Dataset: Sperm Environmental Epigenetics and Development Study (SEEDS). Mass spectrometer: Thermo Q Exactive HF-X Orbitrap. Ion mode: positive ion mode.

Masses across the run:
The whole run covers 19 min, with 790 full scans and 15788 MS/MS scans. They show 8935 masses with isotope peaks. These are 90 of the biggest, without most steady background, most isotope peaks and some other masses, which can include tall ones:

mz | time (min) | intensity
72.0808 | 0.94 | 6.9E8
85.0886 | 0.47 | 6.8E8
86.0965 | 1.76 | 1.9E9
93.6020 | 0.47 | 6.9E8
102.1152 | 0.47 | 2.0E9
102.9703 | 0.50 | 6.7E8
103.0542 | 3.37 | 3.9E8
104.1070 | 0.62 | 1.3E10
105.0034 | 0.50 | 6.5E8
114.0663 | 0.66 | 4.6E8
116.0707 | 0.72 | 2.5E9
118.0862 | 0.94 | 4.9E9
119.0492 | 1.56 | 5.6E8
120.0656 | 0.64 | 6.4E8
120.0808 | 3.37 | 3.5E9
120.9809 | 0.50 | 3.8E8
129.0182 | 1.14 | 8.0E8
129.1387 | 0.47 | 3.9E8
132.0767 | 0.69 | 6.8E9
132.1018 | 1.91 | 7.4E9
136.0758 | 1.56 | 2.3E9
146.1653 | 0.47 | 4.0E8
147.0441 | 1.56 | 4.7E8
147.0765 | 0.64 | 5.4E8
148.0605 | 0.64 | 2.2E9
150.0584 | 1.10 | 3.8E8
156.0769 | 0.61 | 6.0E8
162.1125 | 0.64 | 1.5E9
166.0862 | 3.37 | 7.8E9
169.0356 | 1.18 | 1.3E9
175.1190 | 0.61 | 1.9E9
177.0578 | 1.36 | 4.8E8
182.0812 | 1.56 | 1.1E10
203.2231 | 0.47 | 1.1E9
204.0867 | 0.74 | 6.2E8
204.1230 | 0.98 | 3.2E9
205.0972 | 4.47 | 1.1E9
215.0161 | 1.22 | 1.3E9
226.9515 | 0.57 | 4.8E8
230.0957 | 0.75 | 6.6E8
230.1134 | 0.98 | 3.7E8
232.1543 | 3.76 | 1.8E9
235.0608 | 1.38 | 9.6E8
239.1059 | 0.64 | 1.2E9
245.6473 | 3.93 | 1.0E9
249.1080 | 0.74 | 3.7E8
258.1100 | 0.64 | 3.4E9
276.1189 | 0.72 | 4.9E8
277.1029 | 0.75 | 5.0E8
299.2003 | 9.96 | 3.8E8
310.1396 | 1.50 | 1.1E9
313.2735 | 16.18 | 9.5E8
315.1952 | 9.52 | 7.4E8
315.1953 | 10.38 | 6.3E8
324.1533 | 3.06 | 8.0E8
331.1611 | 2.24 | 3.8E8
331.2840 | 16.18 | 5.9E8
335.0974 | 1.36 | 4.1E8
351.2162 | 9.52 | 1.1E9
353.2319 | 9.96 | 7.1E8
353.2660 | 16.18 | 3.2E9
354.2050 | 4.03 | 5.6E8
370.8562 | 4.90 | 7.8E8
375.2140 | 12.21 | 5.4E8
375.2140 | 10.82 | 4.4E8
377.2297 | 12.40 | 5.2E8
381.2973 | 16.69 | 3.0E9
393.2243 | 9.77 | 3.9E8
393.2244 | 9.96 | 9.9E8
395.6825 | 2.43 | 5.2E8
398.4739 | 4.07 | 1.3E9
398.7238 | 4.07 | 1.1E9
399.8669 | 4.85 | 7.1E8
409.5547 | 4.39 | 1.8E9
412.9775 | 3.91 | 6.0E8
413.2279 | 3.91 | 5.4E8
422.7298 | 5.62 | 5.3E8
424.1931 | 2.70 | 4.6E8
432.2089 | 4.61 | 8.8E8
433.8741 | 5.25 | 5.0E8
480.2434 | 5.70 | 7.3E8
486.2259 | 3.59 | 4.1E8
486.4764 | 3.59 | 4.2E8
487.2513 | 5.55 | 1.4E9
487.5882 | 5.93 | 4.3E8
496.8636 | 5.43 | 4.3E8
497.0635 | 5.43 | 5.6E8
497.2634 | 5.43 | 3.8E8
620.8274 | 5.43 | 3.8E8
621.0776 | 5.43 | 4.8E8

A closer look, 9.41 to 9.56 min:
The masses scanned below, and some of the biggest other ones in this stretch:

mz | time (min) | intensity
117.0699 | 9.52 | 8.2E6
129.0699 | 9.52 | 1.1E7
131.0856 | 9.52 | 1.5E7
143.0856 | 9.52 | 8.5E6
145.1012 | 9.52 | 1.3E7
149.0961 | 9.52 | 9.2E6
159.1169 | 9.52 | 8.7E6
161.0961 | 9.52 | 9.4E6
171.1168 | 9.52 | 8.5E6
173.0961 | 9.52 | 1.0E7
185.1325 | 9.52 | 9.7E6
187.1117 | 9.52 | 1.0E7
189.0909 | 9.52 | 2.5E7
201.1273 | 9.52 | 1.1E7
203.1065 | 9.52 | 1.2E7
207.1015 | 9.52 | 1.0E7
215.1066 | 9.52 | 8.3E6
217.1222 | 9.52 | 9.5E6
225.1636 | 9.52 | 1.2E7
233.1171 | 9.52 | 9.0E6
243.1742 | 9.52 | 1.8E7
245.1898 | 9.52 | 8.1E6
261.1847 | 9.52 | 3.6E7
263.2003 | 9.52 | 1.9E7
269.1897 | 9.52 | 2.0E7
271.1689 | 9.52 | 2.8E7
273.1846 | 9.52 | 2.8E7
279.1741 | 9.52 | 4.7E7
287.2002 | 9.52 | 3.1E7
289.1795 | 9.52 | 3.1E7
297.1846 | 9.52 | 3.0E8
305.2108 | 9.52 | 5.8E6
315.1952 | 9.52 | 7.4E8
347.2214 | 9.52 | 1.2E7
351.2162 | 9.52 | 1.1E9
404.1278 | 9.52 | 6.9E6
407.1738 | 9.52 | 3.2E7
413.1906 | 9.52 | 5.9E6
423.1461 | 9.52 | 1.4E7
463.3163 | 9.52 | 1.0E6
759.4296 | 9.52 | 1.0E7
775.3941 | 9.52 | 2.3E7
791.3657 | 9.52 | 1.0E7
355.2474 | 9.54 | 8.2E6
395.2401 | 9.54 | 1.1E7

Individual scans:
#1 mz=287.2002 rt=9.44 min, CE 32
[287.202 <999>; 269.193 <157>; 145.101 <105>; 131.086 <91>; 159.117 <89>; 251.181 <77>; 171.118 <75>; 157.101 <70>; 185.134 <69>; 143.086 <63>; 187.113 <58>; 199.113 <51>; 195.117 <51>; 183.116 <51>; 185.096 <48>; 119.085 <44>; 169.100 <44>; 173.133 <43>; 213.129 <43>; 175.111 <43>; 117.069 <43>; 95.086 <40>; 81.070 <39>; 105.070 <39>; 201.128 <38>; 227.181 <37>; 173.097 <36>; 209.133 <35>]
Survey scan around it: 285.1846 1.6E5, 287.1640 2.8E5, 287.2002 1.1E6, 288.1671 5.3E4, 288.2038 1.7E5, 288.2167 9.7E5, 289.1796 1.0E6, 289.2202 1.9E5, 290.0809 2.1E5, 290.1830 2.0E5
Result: The ion is C19H27O2+.
Annotated peaks:
- 81.070 C6H9+
- 95.086 C7H11+
- 105.070 C8H9+
- 117.069 C9H9+
- 119.085 C9H11+
- 131.086 C10H11+
- 143.086 C11H11+
- 145.101 C11H13+
- 157.101 C12H13+
- 159.117 C12H15+
- 171.118 C13H15+
- 173.097 C12H13O+
- 173.133 C13H17+
- 175.111 C12H15O+
- 183.116 C14H15+
- 185.096 C13H13O+
- 187.113 C13H15O+
- 199.113 C14H15O+ loss of C5H12O
- 201.128 C14H17O+ loss of C5H10O
- 209.133 C16H17+
- 287.202 precursor

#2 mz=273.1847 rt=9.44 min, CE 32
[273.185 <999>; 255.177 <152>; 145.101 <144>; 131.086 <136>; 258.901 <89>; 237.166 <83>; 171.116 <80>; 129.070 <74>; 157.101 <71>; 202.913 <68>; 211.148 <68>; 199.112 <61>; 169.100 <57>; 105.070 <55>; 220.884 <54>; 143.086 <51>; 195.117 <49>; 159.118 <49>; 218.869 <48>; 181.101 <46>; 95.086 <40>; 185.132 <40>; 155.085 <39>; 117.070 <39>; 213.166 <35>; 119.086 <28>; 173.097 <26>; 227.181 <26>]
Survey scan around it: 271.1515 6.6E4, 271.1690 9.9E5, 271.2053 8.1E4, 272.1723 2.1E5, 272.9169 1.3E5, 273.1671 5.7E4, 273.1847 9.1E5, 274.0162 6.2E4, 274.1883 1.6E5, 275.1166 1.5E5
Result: The ion is C18H25O2+.
Annotated peaks:
- 95.086 C7H11+
- 105.070 C8H9+
- 117.070 C9H9+
- 119.086 C9H11+
- 129.070 C10H9+
- 131.086 C10H11+
- 143.086 C11H11+
- 145.101 C11H13+
- 155.085 C12H11+
- 157.101 C12H13+
- 159.118 C12H15+
- 173.097 C12H13O+
- 185.132 C14H17+ loss of C4H8O2
- 195.117 C15H15+
- 199.112 C14H15O+ loss of C4H10O
- 211.148 C16H19+ loss of C2H6O2
- 273.185 precursor

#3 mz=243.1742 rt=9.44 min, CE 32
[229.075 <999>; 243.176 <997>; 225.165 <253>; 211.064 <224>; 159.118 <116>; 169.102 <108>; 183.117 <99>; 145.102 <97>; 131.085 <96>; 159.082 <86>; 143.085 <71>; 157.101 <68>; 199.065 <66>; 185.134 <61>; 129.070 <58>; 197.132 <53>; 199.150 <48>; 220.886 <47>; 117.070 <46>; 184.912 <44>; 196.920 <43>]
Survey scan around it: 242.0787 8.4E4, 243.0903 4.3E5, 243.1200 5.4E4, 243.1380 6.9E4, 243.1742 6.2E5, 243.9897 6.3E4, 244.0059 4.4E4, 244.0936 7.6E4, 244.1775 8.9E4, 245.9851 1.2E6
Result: The ion is C17H23O+. Possibly formed in the source.

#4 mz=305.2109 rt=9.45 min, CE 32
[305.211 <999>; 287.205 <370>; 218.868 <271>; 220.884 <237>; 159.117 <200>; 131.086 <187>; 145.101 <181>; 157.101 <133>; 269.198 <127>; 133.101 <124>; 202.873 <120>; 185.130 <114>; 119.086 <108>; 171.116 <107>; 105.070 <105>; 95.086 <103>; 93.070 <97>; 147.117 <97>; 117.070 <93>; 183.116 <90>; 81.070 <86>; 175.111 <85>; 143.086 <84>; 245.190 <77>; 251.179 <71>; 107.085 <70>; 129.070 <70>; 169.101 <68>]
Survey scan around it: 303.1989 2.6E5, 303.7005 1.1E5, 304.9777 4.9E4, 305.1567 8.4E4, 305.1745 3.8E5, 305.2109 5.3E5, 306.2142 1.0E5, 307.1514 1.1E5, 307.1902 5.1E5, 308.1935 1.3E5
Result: Best ion formula, uncertain: C19H29O3+.
Annotated peaks:
- 81.070 C6H9+
- 93.070 C7H9+
- 95.086 C7H11+
- 105.070 C8H9+
- 107.085 C8H11+
- 117.070 C9H9+
- 119.086 C9H11+
- 129.070 C10H9+
- 131.086 C10H11+
- 133.101 C10H13+
- 143.086 C11H11+
- 145.101 C11H13+
- 147.117 C11H15+
- 157.101 C12H13+
- 159.117 C12H15+
- 171.116 C13H15+
- 175.111 C12H15O+
- 245.190 C17H25O+ loss of C2H4O2
- 251.179 C19H23+ loss of 3 H2O
- 305.211 precursor

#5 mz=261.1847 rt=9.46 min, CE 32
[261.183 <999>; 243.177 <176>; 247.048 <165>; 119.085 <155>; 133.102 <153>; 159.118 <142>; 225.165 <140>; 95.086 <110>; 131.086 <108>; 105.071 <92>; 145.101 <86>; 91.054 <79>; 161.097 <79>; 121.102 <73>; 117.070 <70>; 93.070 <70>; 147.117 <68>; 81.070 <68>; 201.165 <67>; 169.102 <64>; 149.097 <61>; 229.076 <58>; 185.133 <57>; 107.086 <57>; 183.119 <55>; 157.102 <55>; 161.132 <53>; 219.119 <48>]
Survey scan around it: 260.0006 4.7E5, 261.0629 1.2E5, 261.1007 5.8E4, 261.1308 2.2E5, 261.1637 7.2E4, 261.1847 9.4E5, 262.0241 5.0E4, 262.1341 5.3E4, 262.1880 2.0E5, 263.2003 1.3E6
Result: Neutral losses: C2H4O2 to 201.165. Low-mass fragments fit 161.132 C12H17+, 149.097 C10H13O+, 147.117 C11H15+, 145.101 C11H13+, 133.102 C10H13+, 131.086 C10H11+, 119.085 C9H11+, 117.070 C9H9+, 107.086 C8H11+, 95.086 C7H11+, 93.070 C7H9+, 91.054 C7H7+, 81.070 C6H9+. Often a marker: 91.054 (benzyl or tropylium); isomers are possible. No formula scored well. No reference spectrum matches.

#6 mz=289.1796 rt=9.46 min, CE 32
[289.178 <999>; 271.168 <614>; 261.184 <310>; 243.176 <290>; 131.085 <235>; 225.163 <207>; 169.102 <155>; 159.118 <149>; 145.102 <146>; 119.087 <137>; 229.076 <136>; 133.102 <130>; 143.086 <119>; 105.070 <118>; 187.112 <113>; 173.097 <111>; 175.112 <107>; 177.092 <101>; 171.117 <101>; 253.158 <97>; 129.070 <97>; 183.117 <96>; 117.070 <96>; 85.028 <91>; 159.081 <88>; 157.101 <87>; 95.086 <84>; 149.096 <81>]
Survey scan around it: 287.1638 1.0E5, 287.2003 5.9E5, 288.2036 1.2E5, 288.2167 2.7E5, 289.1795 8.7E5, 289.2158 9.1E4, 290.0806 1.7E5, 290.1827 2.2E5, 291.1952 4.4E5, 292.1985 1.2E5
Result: Neutral losses: H2O to 271.168, CO to 261.184, 2 H2O to 253.158, CH2O2 + H2O to 225.163. Low-mass fragments fit 171.117 C13H15+, 169.102 C13H13+, 157.101 C12H13+, 149.096 C10H13O+, 145.102 C11H13+, 143.086 C11H11+, 133.102 C10H13+, 131.085 C10H11+, 129.070 C10H9+, 117.070 C9H9+, 105.070 C8H9+, 95.086 C7H11+, 85.028 C4H5O2+. No formula scored well. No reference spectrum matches.

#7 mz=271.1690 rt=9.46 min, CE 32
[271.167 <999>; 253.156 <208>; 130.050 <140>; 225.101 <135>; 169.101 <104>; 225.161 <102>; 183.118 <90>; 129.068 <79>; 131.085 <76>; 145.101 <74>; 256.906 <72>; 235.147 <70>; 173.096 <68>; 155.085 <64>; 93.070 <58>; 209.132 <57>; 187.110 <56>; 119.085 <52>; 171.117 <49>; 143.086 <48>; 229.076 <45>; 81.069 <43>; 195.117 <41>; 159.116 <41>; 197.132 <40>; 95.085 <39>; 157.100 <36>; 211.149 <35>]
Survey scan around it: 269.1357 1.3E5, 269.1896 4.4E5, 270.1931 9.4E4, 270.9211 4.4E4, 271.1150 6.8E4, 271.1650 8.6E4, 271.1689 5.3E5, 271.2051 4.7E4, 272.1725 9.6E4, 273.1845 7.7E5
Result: Neutral losses: C2H4O2 to 211.149. Low-mass fragments fit 171.117 C13H15+, 169.101 C13H13+, 159.116 C12H15+, 143.086 C11H11+, 131.085 C10H11+, 95.085 C7H11+, 93.070 C7H9+, 81.069 C6H9+. No formula scored well. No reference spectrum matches.

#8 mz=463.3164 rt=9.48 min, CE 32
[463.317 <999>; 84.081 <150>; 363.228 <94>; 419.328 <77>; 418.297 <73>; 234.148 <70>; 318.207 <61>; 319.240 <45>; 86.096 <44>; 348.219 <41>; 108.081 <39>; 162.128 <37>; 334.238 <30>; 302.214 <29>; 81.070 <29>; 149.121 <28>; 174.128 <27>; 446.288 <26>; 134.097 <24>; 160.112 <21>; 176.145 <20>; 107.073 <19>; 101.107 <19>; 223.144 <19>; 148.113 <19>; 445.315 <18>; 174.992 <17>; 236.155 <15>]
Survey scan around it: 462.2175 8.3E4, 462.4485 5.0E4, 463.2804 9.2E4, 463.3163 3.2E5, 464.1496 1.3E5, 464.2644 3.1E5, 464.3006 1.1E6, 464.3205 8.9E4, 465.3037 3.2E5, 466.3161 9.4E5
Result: Best ion formula, uncertain: C26H43N2O5+.
Annotated peaks:
- 81.070 C6H9+
- 84.081 C5H10N+
- 86.096 C5H12N+
- 101.107 C5H13N2+
- 107.073 C7H9N+•
- 108.081 C7H10N+
- 134.097 C9H12N+
- 148.113 C10H14N+
- 149.121 C10H15N+•
- 160.112 C11H14N+
- 162.128 C11H16N+
- 174.128 C12H16N+
- 223.144 C12H19N2O2+
- 318.207 C19H28NO3+
- 334.238 C20H32NO3+
- 348.219 C23H28N2O+•
- 363.228 C20H31N2O4+
- 419.328 C25H43N2O3+ loss of CO2
- 463.317 precursor

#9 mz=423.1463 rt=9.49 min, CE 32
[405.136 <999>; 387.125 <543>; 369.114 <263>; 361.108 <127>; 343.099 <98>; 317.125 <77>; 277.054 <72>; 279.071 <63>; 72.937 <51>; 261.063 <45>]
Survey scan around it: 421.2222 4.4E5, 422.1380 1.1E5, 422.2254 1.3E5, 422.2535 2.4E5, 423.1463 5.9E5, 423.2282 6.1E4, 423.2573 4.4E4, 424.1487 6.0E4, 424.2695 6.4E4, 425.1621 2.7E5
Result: Neutral losses: H2O to 405.136, 2 H2O to 387.125, 3 H2O to 369.114. No formula scored well. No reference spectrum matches.

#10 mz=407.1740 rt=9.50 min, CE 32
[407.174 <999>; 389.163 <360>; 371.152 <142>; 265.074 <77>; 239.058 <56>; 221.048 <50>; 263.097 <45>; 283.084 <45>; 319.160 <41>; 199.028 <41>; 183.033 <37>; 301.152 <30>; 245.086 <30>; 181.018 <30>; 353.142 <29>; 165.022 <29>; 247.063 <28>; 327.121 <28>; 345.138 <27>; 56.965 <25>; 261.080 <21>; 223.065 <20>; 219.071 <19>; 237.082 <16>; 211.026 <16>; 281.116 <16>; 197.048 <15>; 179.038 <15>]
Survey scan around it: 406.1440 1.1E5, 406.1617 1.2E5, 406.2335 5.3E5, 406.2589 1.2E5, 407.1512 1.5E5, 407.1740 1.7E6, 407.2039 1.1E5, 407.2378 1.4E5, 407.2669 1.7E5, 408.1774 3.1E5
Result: Neutral losses: H2O to 389.163, 2 H2O to 371.152. No formula scored well. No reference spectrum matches.

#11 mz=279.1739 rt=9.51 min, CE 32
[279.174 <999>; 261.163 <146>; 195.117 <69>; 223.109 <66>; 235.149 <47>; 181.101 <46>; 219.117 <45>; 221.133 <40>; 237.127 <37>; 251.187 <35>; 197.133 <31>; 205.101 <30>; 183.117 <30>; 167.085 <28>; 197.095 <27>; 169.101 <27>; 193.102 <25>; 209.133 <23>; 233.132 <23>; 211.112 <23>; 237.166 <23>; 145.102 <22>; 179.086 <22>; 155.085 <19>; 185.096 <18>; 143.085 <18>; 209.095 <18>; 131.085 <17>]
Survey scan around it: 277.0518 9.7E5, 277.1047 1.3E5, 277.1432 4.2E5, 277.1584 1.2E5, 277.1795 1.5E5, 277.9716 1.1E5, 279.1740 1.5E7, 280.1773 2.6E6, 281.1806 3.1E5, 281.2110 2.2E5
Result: Tentatively the lipid FA 20:8 (C20H24O2, [M+H-H2O]+).
Annotated peaks:
- 131.085 C10H11+
- 143.085 C11H11+
- 145.102 C11H13+
- 155.085 C12H11+
- 167.085 C13H11+
- 169.101 C13H13+
- 179.086 C14H11+
- 181.101 C14H13+ loss of C6H10O
- 183.117 C14H15+ loss of C6H8O
- 185.096 C13H13O+ loss of C7H10
- 193.102 C15H13+ loss of C5H10O
- 195.117 C15H15+ loss of C5H8O
- 197.095 C14H13O+ loss of C6H10
- 197.133 C15H17+ loss of C5H6O
- 205.101 C16H13+ loss of C4H10O
- 209.133 C16H17+ loss of C4H6O
- 211.112 C15H15O+ loss of C5H8
- 219.117 C17H15+ loss of C3H8O
- 221.133 C17H17+ loss of C3H6O
- 233.132 C18H17+ loss of C2H6O
- 235.149 C18H19+ loss of C2H4O
- 237.127 C17H17O+ loss of C3H6
- 261.163 C20H21+ loss of H2O
- 279.174 precursor

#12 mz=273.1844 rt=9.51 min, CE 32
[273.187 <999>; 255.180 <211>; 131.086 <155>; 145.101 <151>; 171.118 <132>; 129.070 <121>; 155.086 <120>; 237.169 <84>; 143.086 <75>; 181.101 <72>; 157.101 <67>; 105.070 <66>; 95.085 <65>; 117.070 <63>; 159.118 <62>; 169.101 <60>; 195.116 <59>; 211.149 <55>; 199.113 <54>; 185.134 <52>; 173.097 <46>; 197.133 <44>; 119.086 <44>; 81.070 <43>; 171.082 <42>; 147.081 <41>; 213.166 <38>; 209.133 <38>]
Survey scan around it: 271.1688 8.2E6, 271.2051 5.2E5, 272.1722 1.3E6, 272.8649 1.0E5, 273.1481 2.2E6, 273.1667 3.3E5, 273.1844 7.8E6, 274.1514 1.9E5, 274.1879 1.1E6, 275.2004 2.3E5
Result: Low-mass fragments fit 169.101 C13H13+, 157.101 C12H13+, 155.086 C12H11+, 145.101 C11H13+, 143.086 C11H11+, 131.086 C10H11+, 129.070 C10H9+, 119.086 C9H11+, 117.070 C9H9+, 105.070 C8H9+, 95.085 C7H11+, 81.070 C6H9+. No formula scored well. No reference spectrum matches.

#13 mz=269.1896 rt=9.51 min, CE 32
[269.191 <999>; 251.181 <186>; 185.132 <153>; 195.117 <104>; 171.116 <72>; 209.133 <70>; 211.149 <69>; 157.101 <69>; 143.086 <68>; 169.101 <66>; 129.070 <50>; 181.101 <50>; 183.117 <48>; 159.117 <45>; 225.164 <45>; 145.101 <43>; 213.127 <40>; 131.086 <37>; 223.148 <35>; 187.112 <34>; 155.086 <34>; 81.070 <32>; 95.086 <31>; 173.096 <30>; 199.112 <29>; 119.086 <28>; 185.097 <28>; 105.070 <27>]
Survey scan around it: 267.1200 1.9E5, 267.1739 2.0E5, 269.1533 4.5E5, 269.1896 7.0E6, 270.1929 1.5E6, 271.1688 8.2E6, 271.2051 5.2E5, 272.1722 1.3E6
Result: The ion is C19H25O+.
Annotated peaks:
- 81.070 C6H9+
- 95.086 C7H11+
- 105.070 C8H9+
- 119.086 C9H11+
- 129.070 C10H9+
- 131.086 C10H11+
- 143.086 C11H11+
- 145.101 C11H13+
- 155.086 C12H11+
- 157.101 C12H13+
- 159.117 C12H15+
- 169.101 C13H13+
- 171.116 C13H15+ loss of C6H10O
- 173.096 C12H13O+ loss of C7H12
- 181.101 C14H13+ loss of C5H12O
- 183.117 C14H15+ loss of C5H10O
- 185.097 C13H13O+ loss of C6H12
- 185.132 C14H17+ loss of C5H8O
- 187.112 C13H15O+ loss of C6H10
- 195.117 C15H15+ loss of C4H10O
- 199.112 C14H15O+ loss of C5H10
- 209.133 C16H17+ loss of C3H8O
- 211.149 C16H19+ loss of C3H6O
- 213.127 C15H17O+ loss of C4H8
- 223.148 C17H19+ loss of C2H6O
- 225.164 C17H21+ loss of C2H4O
- 269.191 precursor

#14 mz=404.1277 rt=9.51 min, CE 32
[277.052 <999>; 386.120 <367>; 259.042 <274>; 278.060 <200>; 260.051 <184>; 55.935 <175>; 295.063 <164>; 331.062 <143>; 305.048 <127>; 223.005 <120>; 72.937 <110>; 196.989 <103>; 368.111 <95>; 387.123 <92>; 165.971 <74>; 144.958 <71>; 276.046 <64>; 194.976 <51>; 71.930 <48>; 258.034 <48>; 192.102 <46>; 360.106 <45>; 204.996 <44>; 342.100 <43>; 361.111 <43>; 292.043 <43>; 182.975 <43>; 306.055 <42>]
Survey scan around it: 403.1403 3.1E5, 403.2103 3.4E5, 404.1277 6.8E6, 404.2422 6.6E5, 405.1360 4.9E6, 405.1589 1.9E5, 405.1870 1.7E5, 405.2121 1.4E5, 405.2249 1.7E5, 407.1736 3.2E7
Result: Likely iron adduct ion: FeC17H31NO4Cl+.

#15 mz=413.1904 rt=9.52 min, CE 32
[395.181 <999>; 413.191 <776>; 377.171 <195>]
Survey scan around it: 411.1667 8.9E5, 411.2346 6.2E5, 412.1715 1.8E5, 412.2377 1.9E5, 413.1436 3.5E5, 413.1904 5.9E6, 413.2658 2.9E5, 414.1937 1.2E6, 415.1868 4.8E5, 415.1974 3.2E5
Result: Neutral losses: H2O to 395.181. No formula scored well. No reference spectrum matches.

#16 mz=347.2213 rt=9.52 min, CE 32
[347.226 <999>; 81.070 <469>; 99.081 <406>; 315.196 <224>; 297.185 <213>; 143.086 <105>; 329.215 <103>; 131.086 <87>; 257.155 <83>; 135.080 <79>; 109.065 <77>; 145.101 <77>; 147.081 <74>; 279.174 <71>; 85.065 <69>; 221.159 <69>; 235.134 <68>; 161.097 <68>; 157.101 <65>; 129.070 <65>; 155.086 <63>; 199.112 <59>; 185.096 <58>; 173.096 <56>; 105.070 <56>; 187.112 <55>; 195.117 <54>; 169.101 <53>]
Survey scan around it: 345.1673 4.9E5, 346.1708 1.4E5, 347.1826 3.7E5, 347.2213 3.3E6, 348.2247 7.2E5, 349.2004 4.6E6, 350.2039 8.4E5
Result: Neutral losses: CH4O to 315.196. Candidate ion formulas, none certain: C21H31O4+, score 0.87. The first would be C21H30O4 as [M+H]+. Under C21H31O4+: fragment formulas: 315.196 C20H27O3+, 297.185 C20H25O2+, 279.174 C20H23O+, 257.155 C17H21O2+, 199.112 C14H15O+, 187.112 C13H15O+, 185.096 C13H13O+, 173.096 C12H13O+, 169.101 C13H13+, 161.097 C11H13O+, 157.101 C12H13+, 155.086 C12H11+, 147.081 C10H11O+, 145.101 C11H13+, 143.086 C11H11+, 135.080 C9H11O+, 131.086 C10H11+, 129.070 C10H9+, 109.065 C7H9O+, 105.070 C8H9+, 99.081 C6H11O+, 85.065 C5H9O+, 81.070 C6H9+. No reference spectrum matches. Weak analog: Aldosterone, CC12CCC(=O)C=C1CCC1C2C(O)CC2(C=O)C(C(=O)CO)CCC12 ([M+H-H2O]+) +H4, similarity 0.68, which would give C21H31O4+.

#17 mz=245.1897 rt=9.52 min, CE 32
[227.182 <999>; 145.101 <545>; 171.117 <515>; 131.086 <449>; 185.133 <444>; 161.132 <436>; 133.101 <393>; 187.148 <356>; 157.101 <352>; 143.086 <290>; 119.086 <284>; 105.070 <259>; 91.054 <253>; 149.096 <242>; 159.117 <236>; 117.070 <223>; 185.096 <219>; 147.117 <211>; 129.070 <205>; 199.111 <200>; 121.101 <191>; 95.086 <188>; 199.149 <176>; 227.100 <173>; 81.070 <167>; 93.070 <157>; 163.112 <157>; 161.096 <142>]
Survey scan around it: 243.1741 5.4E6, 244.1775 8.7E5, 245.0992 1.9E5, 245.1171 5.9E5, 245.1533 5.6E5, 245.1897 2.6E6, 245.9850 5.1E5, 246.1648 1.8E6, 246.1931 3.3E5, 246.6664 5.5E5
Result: Neutral losses: C2H6O to 199.149. Low-mass fragments fit 171.117 C13H15+, 163.112 C11H15O+, 161.132 C12H17+, 159.117 C12H15+, 157.101 C12H13+, 149.096 C10H13O+, 147.117 C11H15+, 145.101 C11H13+, 143.086 C11H11+, 133.101 C10H13+, 131.086 C10H11+, 129.070 C10H9+, 121.101 C9H13+, 119.086 C9H11+, 117.070 C9H9+, 105.070 C8H9+, 95.086 C7H11+, 93.070 C7H9+, 91.054 C7H7+, 81.070 C6H9+. Often a marker: 91.054 (benzyl or tropylium); isomers are possible. No formula scored well. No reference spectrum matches.

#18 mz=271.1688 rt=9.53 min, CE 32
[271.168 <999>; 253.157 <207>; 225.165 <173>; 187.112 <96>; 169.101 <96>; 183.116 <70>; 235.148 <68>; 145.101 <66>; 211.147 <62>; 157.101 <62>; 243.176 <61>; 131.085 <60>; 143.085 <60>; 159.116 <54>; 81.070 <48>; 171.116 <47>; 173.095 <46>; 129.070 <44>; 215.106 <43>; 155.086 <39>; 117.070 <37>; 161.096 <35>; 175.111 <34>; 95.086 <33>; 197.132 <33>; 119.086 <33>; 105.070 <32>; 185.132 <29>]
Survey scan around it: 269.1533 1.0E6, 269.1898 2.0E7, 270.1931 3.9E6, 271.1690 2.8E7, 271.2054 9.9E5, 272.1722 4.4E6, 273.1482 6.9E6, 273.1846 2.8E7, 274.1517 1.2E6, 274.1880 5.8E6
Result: Neutral losses: 2 H2O to 235.148, CH2O2 to 225.165, C4H8 to 215.106, C2H4O2 to 211.147. Low-mass fragments fit 169.101 C13H13+, 157.101 C12H13+, 155.086 C12H11+, 145.101 C11H13+, 143.085 C11H11+, 131.085 C10H11+, 129.070 C10H9+, 119.086 C9H11+, 117.070 C9H9+, 105.070 C8H9+, 95.086 C7H11+, 81.070 C6H9+. No formula scored well. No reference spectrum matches.

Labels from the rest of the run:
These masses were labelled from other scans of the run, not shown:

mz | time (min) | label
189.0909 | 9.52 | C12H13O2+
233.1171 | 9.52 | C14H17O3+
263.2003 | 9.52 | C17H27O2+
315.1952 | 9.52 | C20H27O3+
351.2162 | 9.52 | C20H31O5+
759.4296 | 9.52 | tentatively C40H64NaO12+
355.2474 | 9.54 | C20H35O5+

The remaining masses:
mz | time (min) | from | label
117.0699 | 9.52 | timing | probably an in-source fragment of the molecule that gives 273.1846 (C18H25O2+)
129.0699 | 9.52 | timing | probably an in-source fragment of the molecule that gives 273.1846 (C18H25O2+)
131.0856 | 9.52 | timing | probably an in-source fragment of the molecule that gives 279.1741 (tentatively FA 20:8)
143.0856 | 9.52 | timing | probably an in-source fragment of the molecule that gives 279.1741 (tentatively FA 20:8)
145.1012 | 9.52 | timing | probably an in-source fragment of the molecule that gives 279.1741 (tentatively FA 20:8)
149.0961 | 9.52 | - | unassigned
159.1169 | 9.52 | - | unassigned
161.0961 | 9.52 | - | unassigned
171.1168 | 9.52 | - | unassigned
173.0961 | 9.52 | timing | probably an in-source fragment of the molecule that gives 273.1846 (C18H25O2+)
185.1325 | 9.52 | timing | probably an in-source fragment of the molecule that gives 273.1846 (C18H25O2+)
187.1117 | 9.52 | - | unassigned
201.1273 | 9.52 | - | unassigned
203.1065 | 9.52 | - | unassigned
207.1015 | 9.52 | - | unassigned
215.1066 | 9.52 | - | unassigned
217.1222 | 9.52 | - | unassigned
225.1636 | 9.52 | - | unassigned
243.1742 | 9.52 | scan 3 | probably C17H23O+
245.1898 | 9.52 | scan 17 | unassigned
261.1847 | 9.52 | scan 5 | unassigned
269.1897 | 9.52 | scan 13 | C19H25O+
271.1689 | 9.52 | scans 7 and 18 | unassigned
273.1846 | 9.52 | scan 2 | C18H25O2+
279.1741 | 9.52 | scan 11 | tentatively FA 20:8, C20H24O2 [M+H-H2O]+
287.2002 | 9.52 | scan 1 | C19H27O2+
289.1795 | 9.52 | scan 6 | unassigned
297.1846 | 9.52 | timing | probably [M+H]+ of the molecule that gives 279.1741 (tentatively FA 20:8)
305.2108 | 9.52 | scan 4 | tentatively C19H29O3+
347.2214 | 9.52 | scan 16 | unassigned
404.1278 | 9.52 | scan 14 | probably an iron adduct ion
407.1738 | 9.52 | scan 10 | unassigned
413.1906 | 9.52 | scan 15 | unassigned
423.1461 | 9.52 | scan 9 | unassigned
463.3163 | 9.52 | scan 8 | tentatively C26H43N2O5+
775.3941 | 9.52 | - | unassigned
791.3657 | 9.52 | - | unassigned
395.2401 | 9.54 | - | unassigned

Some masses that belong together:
- At 9.52 min, 5 masses probably come from one molecule, tentatively FA 20:8 (C20H24O2): 279.1741 [M+H-H2O]+, 297.1846 [M+H]+, 131.0856 fragment, 143.0856 fragment and 145.1012 fragment.